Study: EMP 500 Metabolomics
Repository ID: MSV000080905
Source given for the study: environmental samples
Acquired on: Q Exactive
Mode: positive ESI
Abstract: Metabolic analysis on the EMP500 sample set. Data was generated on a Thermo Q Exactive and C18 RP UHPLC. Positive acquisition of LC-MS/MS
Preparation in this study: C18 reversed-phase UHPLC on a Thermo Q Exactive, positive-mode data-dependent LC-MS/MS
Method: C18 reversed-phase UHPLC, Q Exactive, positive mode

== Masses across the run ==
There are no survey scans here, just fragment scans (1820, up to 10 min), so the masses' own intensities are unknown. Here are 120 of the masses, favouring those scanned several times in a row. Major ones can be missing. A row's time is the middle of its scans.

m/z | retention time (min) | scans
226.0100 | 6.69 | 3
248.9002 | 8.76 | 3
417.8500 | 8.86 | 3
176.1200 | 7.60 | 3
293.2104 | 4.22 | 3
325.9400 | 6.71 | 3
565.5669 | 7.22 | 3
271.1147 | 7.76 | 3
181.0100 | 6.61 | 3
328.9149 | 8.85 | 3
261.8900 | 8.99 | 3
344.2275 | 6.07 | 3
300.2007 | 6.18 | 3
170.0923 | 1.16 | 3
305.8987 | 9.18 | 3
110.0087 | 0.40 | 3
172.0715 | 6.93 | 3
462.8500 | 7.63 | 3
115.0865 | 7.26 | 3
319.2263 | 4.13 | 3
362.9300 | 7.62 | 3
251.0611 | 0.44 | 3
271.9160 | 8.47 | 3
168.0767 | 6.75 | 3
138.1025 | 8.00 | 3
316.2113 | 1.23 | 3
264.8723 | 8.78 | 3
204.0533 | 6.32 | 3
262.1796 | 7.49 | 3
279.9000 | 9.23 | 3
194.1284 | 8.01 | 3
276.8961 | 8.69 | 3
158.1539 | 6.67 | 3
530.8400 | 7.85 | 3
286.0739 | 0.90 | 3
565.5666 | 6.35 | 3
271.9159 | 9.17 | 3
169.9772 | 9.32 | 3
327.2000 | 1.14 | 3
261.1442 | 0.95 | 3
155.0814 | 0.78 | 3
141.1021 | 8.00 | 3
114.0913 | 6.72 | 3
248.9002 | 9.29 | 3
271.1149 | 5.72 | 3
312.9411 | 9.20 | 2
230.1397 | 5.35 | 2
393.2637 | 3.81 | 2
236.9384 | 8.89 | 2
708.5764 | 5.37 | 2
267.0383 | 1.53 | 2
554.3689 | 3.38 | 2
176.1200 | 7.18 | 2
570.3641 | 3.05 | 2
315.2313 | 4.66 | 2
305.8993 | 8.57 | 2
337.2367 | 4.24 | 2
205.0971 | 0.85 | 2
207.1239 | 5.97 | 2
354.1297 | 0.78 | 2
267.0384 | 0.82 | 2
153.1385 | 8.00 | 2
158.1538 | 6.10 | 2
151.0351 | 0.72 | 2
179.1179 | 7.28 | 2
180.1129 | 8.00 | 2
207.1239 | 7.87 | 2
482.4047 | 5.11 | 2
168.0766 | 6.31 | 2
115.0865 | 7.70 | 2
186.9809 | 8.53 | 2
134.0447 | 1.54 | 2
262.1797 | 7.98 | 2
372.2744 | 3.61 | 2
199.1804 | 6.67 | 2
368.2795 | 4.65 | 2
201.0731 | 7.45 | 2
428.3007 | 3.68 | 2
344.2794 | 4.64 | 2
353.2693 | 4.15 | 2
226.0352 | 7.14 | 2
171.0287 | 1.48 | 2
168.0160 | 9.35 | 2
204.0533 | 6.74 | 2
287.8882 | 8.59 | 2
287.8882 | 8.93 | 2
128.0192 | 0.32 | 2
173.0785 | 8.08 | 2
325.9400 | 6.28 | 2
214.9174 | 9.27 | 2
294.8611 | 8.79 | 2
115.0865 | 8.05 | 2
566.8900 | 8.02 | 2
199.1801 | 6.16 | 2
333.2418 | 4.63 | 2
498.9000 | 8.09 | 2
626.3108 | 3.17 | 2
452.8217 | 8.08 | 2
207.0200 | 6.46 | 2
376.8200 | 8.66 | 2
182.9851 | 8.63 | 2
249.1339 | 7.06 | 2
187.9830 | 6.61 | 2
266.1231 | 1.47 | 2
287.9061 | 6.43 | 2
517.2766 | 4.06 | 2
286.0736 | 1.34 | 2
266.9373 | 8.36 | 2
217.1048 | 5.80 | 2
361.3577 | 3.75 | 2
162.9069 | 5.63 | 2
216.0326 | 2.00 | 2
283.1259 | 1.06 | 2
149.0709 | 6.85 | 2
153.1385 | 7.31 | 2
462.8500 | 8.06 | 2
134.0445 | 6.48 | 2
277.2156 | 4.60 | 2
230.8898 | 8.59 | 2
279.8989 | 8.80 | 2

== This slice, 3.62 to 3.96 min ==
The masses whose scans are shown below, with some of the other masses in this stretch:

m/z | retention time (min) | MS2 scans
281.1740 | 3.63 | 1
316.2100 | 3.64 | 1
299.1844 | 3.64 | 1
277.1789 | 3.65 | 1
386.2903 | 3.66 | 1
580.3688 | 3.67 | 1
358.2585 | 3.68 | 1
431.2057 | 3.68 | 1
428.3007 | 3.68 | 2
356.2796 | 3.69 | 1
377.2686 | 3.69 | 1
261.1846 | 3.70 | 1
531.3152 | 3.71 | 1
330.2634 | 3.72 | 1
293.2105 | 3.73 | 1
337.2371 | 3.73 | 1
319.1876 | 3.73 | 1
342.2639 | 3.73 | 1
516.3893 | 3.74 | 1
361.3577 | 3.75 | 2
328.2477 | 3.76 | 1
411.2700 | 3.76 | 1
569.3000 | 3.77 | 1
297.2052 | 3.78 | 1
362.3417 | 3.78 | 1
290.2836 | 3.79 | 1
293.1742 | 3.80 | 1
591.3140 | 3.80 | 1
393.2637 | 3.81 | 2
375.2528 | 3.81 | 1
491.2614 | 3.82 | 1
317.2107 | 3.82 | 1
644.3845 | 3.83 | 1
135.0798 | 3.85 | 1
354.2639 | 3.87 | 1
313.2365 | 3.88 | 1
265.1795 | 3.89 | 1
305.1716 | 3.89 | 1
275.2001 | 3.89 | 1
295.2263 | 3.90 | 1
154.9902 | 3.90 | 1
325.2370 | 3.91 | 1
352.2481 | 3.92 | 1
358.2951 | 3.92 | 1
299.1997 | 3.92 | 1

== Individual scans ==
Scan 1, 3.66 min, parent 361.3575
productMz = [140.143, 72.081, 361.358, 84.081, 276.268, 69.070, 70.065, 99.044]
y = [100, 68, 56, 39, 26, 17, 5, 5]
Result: Composition C24H45N2+; not identified further.
Annotated peaks: m/z 69.070 C5H9+; m/z 70.065 C4H8N+; m/z 72.081 C4H10N+; m/z 84.081 C5H10N+; m/z 140.143 C9H18N+; m/z 276.268 C19H34N+; m/z 361.358 C24H45N2+ (precursor)

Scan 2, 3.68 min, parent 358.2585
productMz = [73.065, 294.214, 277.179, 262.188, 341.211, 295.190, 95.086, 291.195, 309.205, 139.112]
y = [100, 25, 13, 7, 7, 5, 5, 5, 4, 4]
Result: Best ion formula, uncertain: C19H36NO5+.
Annotated peaks: m/z 73.065 C4H9O+; m/z 95.086 C7H11+; m/z 139.112 C9H15O+; m/z 277.179 C17H25O3+; m/z 291.195 C18H27O3+; m/z 295.190 C17H27O4+; m/z 309.205 C18H29O4+

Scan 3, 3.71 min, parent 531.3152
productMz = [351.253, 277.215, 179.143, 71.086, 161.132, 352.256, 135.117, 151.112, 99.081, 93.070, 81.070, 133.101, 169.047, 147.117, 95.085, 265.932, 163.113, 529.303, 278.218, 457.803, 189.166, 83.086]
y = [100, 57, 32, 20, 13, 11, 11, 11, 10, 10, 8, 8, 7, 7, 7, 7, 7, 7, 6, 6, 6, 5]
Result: A weak lead: MGMG 18:3;O, C27H46O10, [M+H]+.
Annotated peaks: m/z 71.086 C5H11+; m/z 81.070 C6H9+; m/z 83.086 C6H11+; m/z 93.070 C7H9+; m/z 95.085 C7H11+; m/z 99.081 C6H11O+; m/z 133.101 C10H13+; m/z 135.117 C10H15+; m/z 147.117 C11H15+; m/z 151.112 C10H15O+; m/z 161.132 C12H17+; m/z 179.143 C12H19O+; m/z 277.215 C18H29O2+; m/z 351.253 C21H35O4+

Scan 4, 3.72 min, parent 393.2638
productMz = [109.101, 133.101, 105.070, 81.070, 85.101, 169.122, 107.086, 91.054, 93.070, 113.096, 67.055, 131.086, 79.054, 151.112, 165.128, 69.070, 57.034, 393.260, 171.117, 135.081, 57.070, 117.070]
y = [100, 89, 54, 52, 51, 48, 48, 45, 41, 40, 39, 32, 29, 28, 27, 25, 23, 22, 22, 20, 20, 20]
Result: Composition C23H37O5+; not identified further.
Annotated peaks: m/z 57.034 C3H5O+; m/z 57.070 C4H9+; m/z 67.055 C5H7+; m/z 69.070 C5H9+; m/z 79.054 C6H7+; m/z 81.070 C6H9+; m/z 85.101 C6H13+; m/z 91.054 C7H7+; m/z 93.070 C7H9+; m/z 105.070 C8H9+; m/z 107.086 C8H11+; m/z 109.101 C8H13+; m/z 113.096 C7H13O+; m/z 117.070 C9H9+; m/z 131.086 C10H11+; m/z 133.101 C10H13+; m/z 135.081 C9H11O+; m/z 151.112 C10H15O+; m/z 165.128 C11H17O+; m/z 169.122 C10H17O2+; m/z 171.117 C13H15+; m/z 393.260 C23H37O5+ (precursor)

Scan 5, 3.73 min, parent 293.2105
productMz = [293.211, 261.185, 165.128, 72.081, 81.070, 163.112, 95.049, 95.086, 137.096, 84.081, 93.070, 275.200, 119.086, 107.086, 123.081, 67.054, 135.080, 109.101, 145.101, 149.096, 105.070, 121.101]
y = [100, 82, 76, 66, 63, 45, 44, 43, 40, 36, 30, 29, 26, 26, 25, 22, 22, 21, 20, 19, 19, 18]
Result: Losses from the precursor: H2O to 275.200, CH4O to 261.185. Low-mass fragments fit 165.128 C11H17O+, 163.112 C11H15O+, 149.096 C10H13O+, 145.101 C11H13+, 137.096 C9H13O+, 135.080 C9H11O+, 123.081 C8H11O+, 121.101 C9H13+, 119.086 C9H11+, 109.101 C8H13+, 107.086 C8H11+, 105.070 C8H9+, 95.086 C7H11+, 95.049 C6H7O+, 93.070 C7H9+, 84.081 C5H10N+, 81.070 C6H9+, 72.081 C4H10N+, 67.054 C5H7+. Often a marker: 84.081 (lysine or pipecolate immonium); isomers are possible. Formula: undetermined. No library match.

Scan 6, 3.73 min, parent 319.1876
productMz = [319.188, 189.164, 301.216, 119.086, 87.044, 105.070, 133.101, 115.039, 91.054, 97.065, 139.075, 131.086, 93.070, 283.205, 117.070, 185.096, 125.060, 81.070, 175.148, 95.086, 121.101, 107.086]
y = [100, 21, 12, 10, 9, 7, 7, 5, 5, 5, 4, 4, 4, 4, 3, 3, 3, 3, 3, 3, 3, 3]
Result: Composition C17H28NaO4+; not identified further. This ion alone may not settle the call.
Annotated peaks: m/z 81.070 C6H9+; m/z 87.044 C4H7O2+; m/z 91.054 C7H7+; m/z 93.070 C7H9+; m/z 95.086 C7H11+; m/z 97.065 C6H9O+; m/z 105.070 C8H9+; m/z 107.086 C8H11+; m/z 115.039 C5H7O3+; m/z 117.070 C9H9+; m/z 119.086 C9H11+; m/z 121.101 C9H13+; m/z 125.060 C7H9O2+; m/z 131.086 C10H11+; m/z 133.101 C10H13+; m/z 139.075 C8H11O2+; m/z 175.148 C13H19+; m/z 189.164 C14H21+; m/z 319.188 C17H28NaO4+ (precursor)

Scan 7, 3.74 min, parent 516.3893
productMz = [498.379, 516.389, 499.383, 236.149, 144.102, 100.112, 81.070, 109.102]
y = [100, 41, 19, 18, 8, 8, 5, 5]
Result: Best ion formula, uncertain: C28H54NO7+. Possibly formed in the source.
Annotated peaks: m/z 81.070 C6H9+; m/z 100.112 C6H14N+; m/z 109.102 C8H13+; m/z 144.102 C7H14NO2+; m/z 236.149 C10H22NO5+; m/z 498.379 C28H52NO6+; m/z 516.389 C28H54NO7+ (precursor)

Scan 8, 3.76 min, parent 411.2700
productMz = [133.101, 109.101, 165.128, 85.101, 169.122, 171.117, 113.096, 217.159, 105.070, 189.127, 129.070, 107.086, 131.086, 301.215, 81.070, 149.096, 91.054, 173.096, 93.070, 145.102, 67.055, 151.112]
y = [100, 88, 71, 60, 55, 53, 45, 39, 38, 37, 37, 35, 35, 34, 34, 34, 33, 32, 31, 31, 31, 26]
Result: Low-mass fragments fit 171.117 C13H15+, 169.122 C10H17O2+, 165.128 C11H17O+, 151.112 C10H15O+, 149.096 C10H13O+, 145.102 C11H13+, 133.101 C10H13+, 131.086 C10H11+, 129.070 C10H9+, 109.101 C8H13+, 107.086 C8H11+, 105.070 C8H9+, 93.070 C7H9+, 91.054 C7H7+, 85.101 C6H13+, 81.070 C6H9+, 67.055 C5H7+. Often a marker: 91.054 (benzyl or tropylium); isomers are possible. Candidate ion formulas, none certain: C18H39N2O8+ 0.14. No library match. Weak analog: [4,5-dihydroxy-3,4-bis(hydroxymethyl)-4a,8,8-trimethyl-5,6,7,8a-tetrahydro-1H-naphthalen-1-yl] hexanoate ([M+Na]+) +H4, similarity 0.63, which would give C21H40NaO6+.

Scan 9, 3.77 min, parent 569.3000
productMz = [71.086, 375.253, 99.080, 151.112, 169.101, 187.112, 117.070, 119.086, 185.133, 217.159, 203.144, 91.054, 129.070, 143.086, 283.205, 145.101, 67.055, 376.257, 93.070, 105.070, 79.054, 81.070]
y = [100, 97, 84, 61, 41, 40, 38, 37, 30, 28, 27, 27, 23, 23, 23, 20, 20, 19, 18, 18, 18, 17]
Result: Low-mass fragments fit 169.101 C13H13+, 151.112 C10H15O+, 145.101 C11H13+, 143.086 C11H11+, 129.070 C10H9+, 119.086 C9H11+, 117.070 C9H9+, 105.070 C8H9+, 99.080 C6H11O+, 93.070 C7H9+, 91.054 C7H7+, 81.070 C6H9+, 79.054 C6H7+, 71.086 C5H11+, 67.055 C5H7+. Often a marker: 91.054 (benzyl or tropylium); isomers are possible. Candidate ion formulas, none certain: C35H41N2O5+ 0.09. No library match.

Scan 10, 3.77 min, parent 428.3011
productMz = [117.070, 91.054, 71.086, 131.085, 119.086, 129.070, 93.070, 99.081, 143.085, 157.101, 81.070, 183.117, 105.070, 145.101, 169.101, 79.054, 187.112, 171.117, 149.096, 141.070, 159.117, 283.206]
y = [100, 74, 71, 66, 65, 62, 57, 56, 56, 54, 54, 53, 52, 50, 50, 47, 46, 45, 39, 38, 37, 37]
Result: Likely formula C23H38O6 ([M+NH4]+, ion C23H42NO6+).
Annotated peaks: m/z 71.086 C5H11+; m/z 79.054 C6H7+; m/z 81.070 C6H9+; m/z 91.054 C7H7+; m/z 93.070 C7H9+; m/z 99.081 C6H11O+; m/z 105.070 C8H9+; m/z 117.070 C9H9+; m/z 119.086 C9H11+; m/z 129.070 C10H9+; m/z 131.085 C10H11+; m/z 141.070 C11H9+; m/z 143.085 C11H11+; m/z 145.101 C11H13+; m/z 149.096 C10H13O+; m/z 157.101 C12H13+; m/z 159.117 C12H15+; m/z 169.101 C13H13+; m/z 171.117 C13H15+; m/z 183.117 C14H15+; m/z 187.112 C13H15O+; m/z 283.206 C20H27O+

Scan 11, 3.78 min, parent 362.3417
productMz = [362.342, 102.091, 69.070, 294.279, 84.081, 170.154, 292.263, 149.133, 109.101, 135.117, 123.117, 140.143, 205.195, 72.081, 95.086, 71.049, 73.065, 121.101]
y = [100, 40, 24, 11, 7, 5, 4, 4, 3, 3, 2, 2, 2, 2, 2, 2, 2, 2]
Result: Likely formula C24H43NO ([M+H]+, ion C24H44NO+).
Annotated peaks: m/z 69.070 C5H9+; m/z 71.049 C4H7O+; m/z 72.081 C4H10N+; m/z 73.065 C4H9O+; m/z 84.081 C5H10N+; m/z 95.086 C7H11+; m/z 102.091 C5H12NO+; m/z 109.101 C8H13+; m/z 121.101 C9H13+; m/z 123.117 C9H15+; m/z 135.117 C10H15+; m/z 140.143 C9H18N+; m/z 149.133 C11H17+; m/z 170.154 C10H20NO+; m/z 205.195 C15H25+; m/z 292.263 C19H34NO+; m/z 294.279 C19H36NO+; m/z 362.342 C24H44NO+ (precursor)

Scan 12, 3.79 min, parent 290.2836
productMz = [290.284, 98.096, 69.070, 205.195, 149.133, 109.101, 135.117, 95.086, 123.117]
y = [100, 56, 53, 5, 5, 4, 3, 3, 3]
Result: Composition C20H36N+; not identified further.
Annotated peaks: m/z 69.070 C5H9+; m/z 95.086 C7H11+; m/z 98.096 C6H12N+; m/z 109.101 C8H13+; m/z 123.117 C9H15+; m/z 135.117 C10H15+; m/z 149.133 C11H17+; m/z 205.195 C15H25+; m/z 290.284 C20H36N+ (precursor)

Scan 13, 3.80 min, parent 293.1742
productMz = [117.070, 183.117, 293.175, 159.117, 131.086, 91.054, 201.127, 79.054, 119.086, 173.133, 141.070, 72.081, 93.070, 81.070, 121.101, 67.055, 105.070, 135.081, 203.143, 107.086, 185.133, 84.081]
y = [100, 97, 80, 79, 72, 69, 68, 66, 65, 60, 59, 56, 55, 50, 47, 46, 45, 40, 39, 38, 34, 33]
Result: Low-mass fragments fit 173.133 C13H17+, 159.117 C12H15+, 135.081 C9H11O+, 131.086 C10H11+, 121.101 C9H13+, 119.086 C9H11+, 117.070 C9H9+, 107.086 C8H11+, 105.070 C8H9+, 93.070 C7H9+, 91.054 C7H7+, 84.081 C5H10N+, 81.070 C6H9+, 79.054 C6H7+, 72.081 C4H10N+, 67.055 C5H7+. Often a marker: 91.054 (benzyl or tropylium), 84.081 (lysine or pipecolate immonium); isomers are possible. Formula: undetermined. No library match.

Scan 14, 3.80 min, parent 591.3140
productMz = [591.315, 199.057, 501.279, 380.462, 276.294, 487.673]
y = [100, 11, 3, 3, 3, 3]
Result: Best ion formula, uncertain: C30H48NaO10+.
Annotated peaks: m/z 199.057 C7H12NaO5+; m/z 591.315 C30H48NaO10+ (precursor)
Candidates for C30H48O10 [M+Na]+, with the chance of each: CC(=O)OC1C=CC(C)C(C(C)=CC=CC(C)CC2OC2C(C)C(O)C(C)O)OC(=O)CC(O)CC(O)C1(C)O: 14%; none of these: 86%

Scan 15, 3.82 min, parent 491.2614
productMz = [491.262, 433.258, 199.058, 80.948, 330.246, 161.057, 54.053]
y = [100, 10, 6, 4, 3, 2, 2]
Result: Composition C25H40NaO8+; not identified further.
Annotated peaks: m/z 161.057 C8H10NaO2+; m/z 199.058 C7H12NaO5+; m/z 491.262 C25H40NaO8+ (precursor)

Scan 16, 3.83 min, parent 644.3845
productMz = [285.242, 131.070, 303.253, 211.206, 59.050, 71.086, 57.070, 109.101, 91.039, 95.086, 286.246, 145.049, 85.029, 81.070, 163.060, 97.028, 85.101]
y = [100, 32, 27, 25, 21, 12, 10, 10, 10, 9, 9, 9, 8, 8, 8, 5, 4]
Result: Best ion formula, uncertain: C29H58NO14+.
Annotated peaks: m/z 57.070 C4H9+; m/z 59.050 C3H7O+; m/z 71.086 C5H11+; m/z 81.070 C6H9+; m/z 85.029 C4H5O2+; m/z 85.101 C6H13+; m/z 91.039 C3H7O3+; m/z 95.086 C7H11+; m/z 97.028 C5H5O2+; m/z 109.101 C8H13+; m/z 131.070 C6H11O3+; m/z 145.049 C6H9O4+; m/z 163.060 C6H11O5+; m/z 211.206 C14H27O+; m/z 285.242 C17H33O3+; m/z 303.253 C17H35O4+

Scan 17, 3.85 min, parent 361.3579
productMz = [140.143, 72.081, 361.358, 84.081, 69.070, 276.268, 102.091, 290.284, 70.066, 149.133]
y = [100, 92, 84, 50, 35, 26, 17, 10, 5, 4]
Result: Likely formula C24H44N2 ([M+H]+, ion C24H45N2+).
Annotated peaks: m/z 69.070 C5H9+; m/z 70.066 C4H8N+; m/z 72.081 C4H10N+; m/z 84.081 C5H10N+; m/z 140.143 C9H18N+; m/z 149.133 C11H17+; m/z 276.268 C19H34N+; m/z 290.284 C20H36N+; m/z 361.358 C24H45N2+ (precursor)

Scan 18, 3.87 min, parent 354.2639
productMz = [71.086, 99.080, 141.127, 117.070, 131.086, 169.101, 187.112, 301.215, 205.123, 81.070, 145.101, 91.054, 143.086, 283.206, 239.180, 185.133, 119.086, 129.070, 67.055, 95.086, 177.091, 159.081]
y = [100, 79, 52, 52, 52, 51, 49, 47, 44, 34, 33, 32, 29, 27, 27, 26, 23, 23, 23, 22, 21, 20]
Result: Likely formula C20H32O4 ([M+NH4]+, ion C20H36NO4+).
Annotated peaks: m/z 67.055 C5H7+; m/z 71.086 C5H11+; m/z 81.070 C6H9+; m/z 91.054 C7H7+; m/z 95.086 C7H11+; m/z 99.080 C6H11O+; m/z 117.070 C9H9+; m/z 119.086 C9H11+; m/z 129.070 C10H9+; m/z 131.086 C10H11+; m/z 141.127 C9H17O+; m/z 143.086 C11H11+; m/z 145.101 C11H13+; m/z 159.081 C11H11O+; m/z 169.101 C13H13+; m/z 177.091 C11H13O2+; m/z 185.133 C14H17+; m/z 187.112 C13H15O+; m/z 239.180 C18H23+; m/z 283.206 C20H27O+; m/z 301.215 C20H29O2+

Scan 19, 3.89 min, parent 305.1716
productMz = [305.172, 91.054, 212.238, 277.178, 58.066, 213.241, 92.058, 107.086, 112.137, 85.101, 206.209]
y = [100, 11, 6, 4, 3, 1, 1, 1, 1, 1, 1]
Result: Likely formula C16H26O4 ([M+Na]+, ion C16H26NaO4+).
Annotated peaks: m/z 85.101 C6H13+; m/z 91.054 C7H7+; m/z 107.086 C8H11+; m/z 277.178 C15H26NaO3+; m/z 305.172 C16H26NaO4+ (precursor)

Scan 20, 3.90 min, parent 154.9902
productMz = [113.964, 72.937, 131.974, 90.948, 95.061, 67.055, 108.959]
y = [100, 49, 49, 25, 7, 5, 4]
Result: Likely inorganic or metal-containing ion.

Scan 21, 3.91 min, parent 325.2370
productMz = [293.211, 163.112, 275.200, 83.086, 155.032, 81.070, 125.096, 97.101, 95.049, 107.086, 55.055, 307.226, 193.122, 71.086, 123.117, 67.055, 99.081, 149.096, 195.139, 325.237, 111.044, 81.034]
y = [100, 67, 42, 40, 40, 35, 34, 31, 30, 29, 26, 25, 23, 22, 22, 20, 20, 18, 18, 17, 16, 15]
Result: Composition C19H33O4+; not identified further.
Annotated peaks: m/z 55.055 C4H7+; m/z 67.055 C5H7+; m/z 71.086 C5H11+; m/z 81.034 C5H5O+; m/z 81.070 C6H9+; m/z 83.086 C6H11+; m/z 95.049 C6H7O+; m/z 97.101 C7H13+; m/z 99.081 C6H11O+; m/z 107.086 C8H11+; m/z 111.044 C6H7O2+; m/z 123.117 C9H15+; m/z 125.096 C8H13O+; m/z 149.096 C10H13O+; m/z 163.112 C11H15O+; m/z 193.122 C12H17O2+; m/z 195.139 C12H19O2+; m/z 275.200 C18H27O2+; m/z 293.211 C18H29O3+; m/z 307.226 C19H31O3+; m/z 325.237 C19H33O4+ (precursor)

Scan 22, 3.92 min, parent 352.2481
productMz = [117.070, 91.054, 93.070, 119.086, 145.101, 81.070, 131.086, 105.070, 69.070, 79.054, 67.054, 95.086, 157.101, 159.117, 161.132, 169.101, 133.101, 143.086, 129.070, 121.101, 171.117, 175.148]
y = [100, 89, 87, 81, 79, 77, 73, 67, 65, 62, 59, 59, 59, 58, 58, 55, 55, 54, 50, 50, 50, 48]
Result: Likely formula C20H30O4 ([M+NH4]+, ion C20H34NO4+).
Annotated peaks: m/z 67.054 C5H7+; m/z 69.070 C5H9+; m/z 79.054 C6H7+; m/z 81.070 C6H9+; m/z 91.054 C7H7+; m/z 93.070 C7H9+; m/z 95.086 C7H11+; m/z 105.070 C8H9+; m/z 117.070 C9H9+; m/z 119.086 C9H11+; m/z 121.101 C9H13+; m/z 129.070 C10H9+; m/z 131.086 C10H11+; m/z 133.101 C10H13+; m/z 143.086 C11H11+; m/z 145.101 C11H13+; m/z 157.101 C12H13+; m/z 159.117 C12H15+; m/z 161.132 C12H17+; m/z 169.101 C13H13+; m/z 171.117 C13H15+; m/z 175.148 C13H19+

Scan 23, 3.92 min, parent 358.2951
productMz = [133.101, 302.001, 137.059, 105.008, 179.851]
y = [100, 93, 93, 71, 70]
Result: Composition C20H40NO4+; not identified further. A better scan would help confirm this.

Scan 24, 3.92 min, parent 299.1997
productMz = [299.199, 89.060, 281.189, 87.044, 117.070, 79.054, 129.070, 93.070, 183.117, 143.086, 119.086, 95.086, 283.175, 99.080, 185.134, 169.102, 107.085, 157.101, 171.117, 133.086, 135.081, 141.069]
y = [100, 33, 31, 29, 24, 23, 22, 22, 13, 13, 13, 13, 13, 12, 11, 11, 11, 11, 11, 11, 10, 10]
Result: A weak lead: FA 20:7, C20H26O2, [M+H]+.
Annotated peaks: m/z 79.054 C6H7+; m/z 87.044 C4H7O2+; m/z 93.070 C7H9+; m/z 95.086 C7H11+; m/z 99.080 C6H11O+; m/z 107.085 C8H11+; m/z 117.070 C9H9+; m/z 119.086 C9H11+; m/z 129.070 C10H9+; m/z 135.081 C9H11O+; m/z 141.069 C11H9+; m/z 143.086 C11H11+; m/z 157.101 C12H13+; m/z 169.102 C13H13+; m/z 171.117 C13H15+; m/z 183.117 C14H15+; m/z 281.189 C20H25O+; m/z 299.199 C20H27O2+ (precursor)

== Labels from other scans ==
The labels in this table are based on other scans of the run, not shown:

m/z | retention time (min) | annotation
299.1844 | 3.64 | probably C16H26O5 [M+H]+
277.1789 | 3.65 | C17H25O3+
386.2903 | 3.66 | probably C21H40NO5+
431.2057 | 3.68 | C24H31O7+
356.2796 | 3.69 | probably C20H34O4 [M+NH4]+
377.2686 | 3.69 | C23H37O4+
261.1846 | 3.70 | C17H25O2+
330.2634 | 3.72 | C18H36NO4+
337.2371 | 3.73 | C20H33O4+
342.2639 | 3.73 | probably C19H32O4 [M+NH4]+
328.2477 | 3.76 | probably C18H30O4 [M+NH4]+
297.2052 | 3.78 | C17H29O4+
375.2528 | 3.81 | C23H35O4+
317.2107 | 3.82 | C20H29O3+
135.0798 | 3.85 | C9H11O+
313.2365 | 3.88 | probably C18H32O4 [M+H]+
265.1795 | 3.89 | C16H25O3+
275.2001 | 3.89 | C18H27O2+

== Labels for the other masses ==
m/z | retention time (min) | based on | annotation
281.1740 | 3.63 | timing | probably [M+H-H2O]+ of the molecule that gives 299.1844 (C16H26O5)
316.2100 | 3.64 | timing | probably [M+NH4]+ of the molecule that gives 299.1844 (C16H26O5)
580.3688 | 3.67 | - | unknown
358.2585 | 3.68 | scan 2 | tentatively C19H36NO5+
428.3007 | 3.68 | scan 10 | probably C23H38O6 [M+NH4]+
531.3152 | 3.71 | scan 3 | tentatively MGMG 18:3;O, C27H46O10 [M+H]+
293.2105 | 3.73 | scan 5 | unknown
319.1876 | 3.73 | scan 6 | probably C17H28NaO4+
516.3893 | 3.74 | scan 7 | tentatively C28H54NO7+
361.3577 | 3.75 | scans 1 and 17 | probably C24H44N2 [M+H]+
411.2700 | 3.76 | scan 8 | unknown
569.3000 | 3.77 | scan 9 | unknown
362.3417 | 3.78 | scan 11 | probably C24H43NO [M+H]+
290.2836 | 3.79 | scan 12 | C20H36N+
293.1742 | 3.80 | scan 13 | unknown
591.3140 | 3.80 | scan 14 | tentatively C30H48NaO10+
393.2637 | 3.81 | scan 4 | C23H37O5+
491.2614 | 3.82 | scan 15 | C25H40NaO8+
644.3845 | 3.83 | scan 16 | tentatively C29H58NO14+
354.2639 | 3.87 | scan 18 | probably C20H32O4 [M+NH4]+
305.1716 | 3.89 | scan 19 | probably C16H26O4 [M+Na]+
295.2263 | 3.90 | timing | probably [M+H-H2O]+ of the molecule that gives 313.2365 (C18H32O4)
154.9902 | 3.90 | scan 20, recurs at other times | probably an inorganic or metal-containing ion (perhaps background, or a peak's tail)
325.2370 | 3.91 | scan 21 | C19H33O4+
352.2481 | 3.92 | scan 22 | probably C20H30O4 [M+NH4]+
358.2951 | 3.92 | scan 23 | probably C20H40NO4+
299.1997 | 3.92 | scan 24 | tentatively FA 20:7, C20H26O2 [M+H]+

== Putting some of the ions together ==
- At 3.64 min, 3 masses probably come from one molecule, C16H26O5: 299.1844 [M+H]+, 316.2100 [M+NH4]+ and 281.1740 [M+H-H2O]+.
- At 3.88 min, 2 masses probably come from one molecule, C18H32O4: 313.2365 [M+H]+ and 295.2263 [M+H-H2O]+.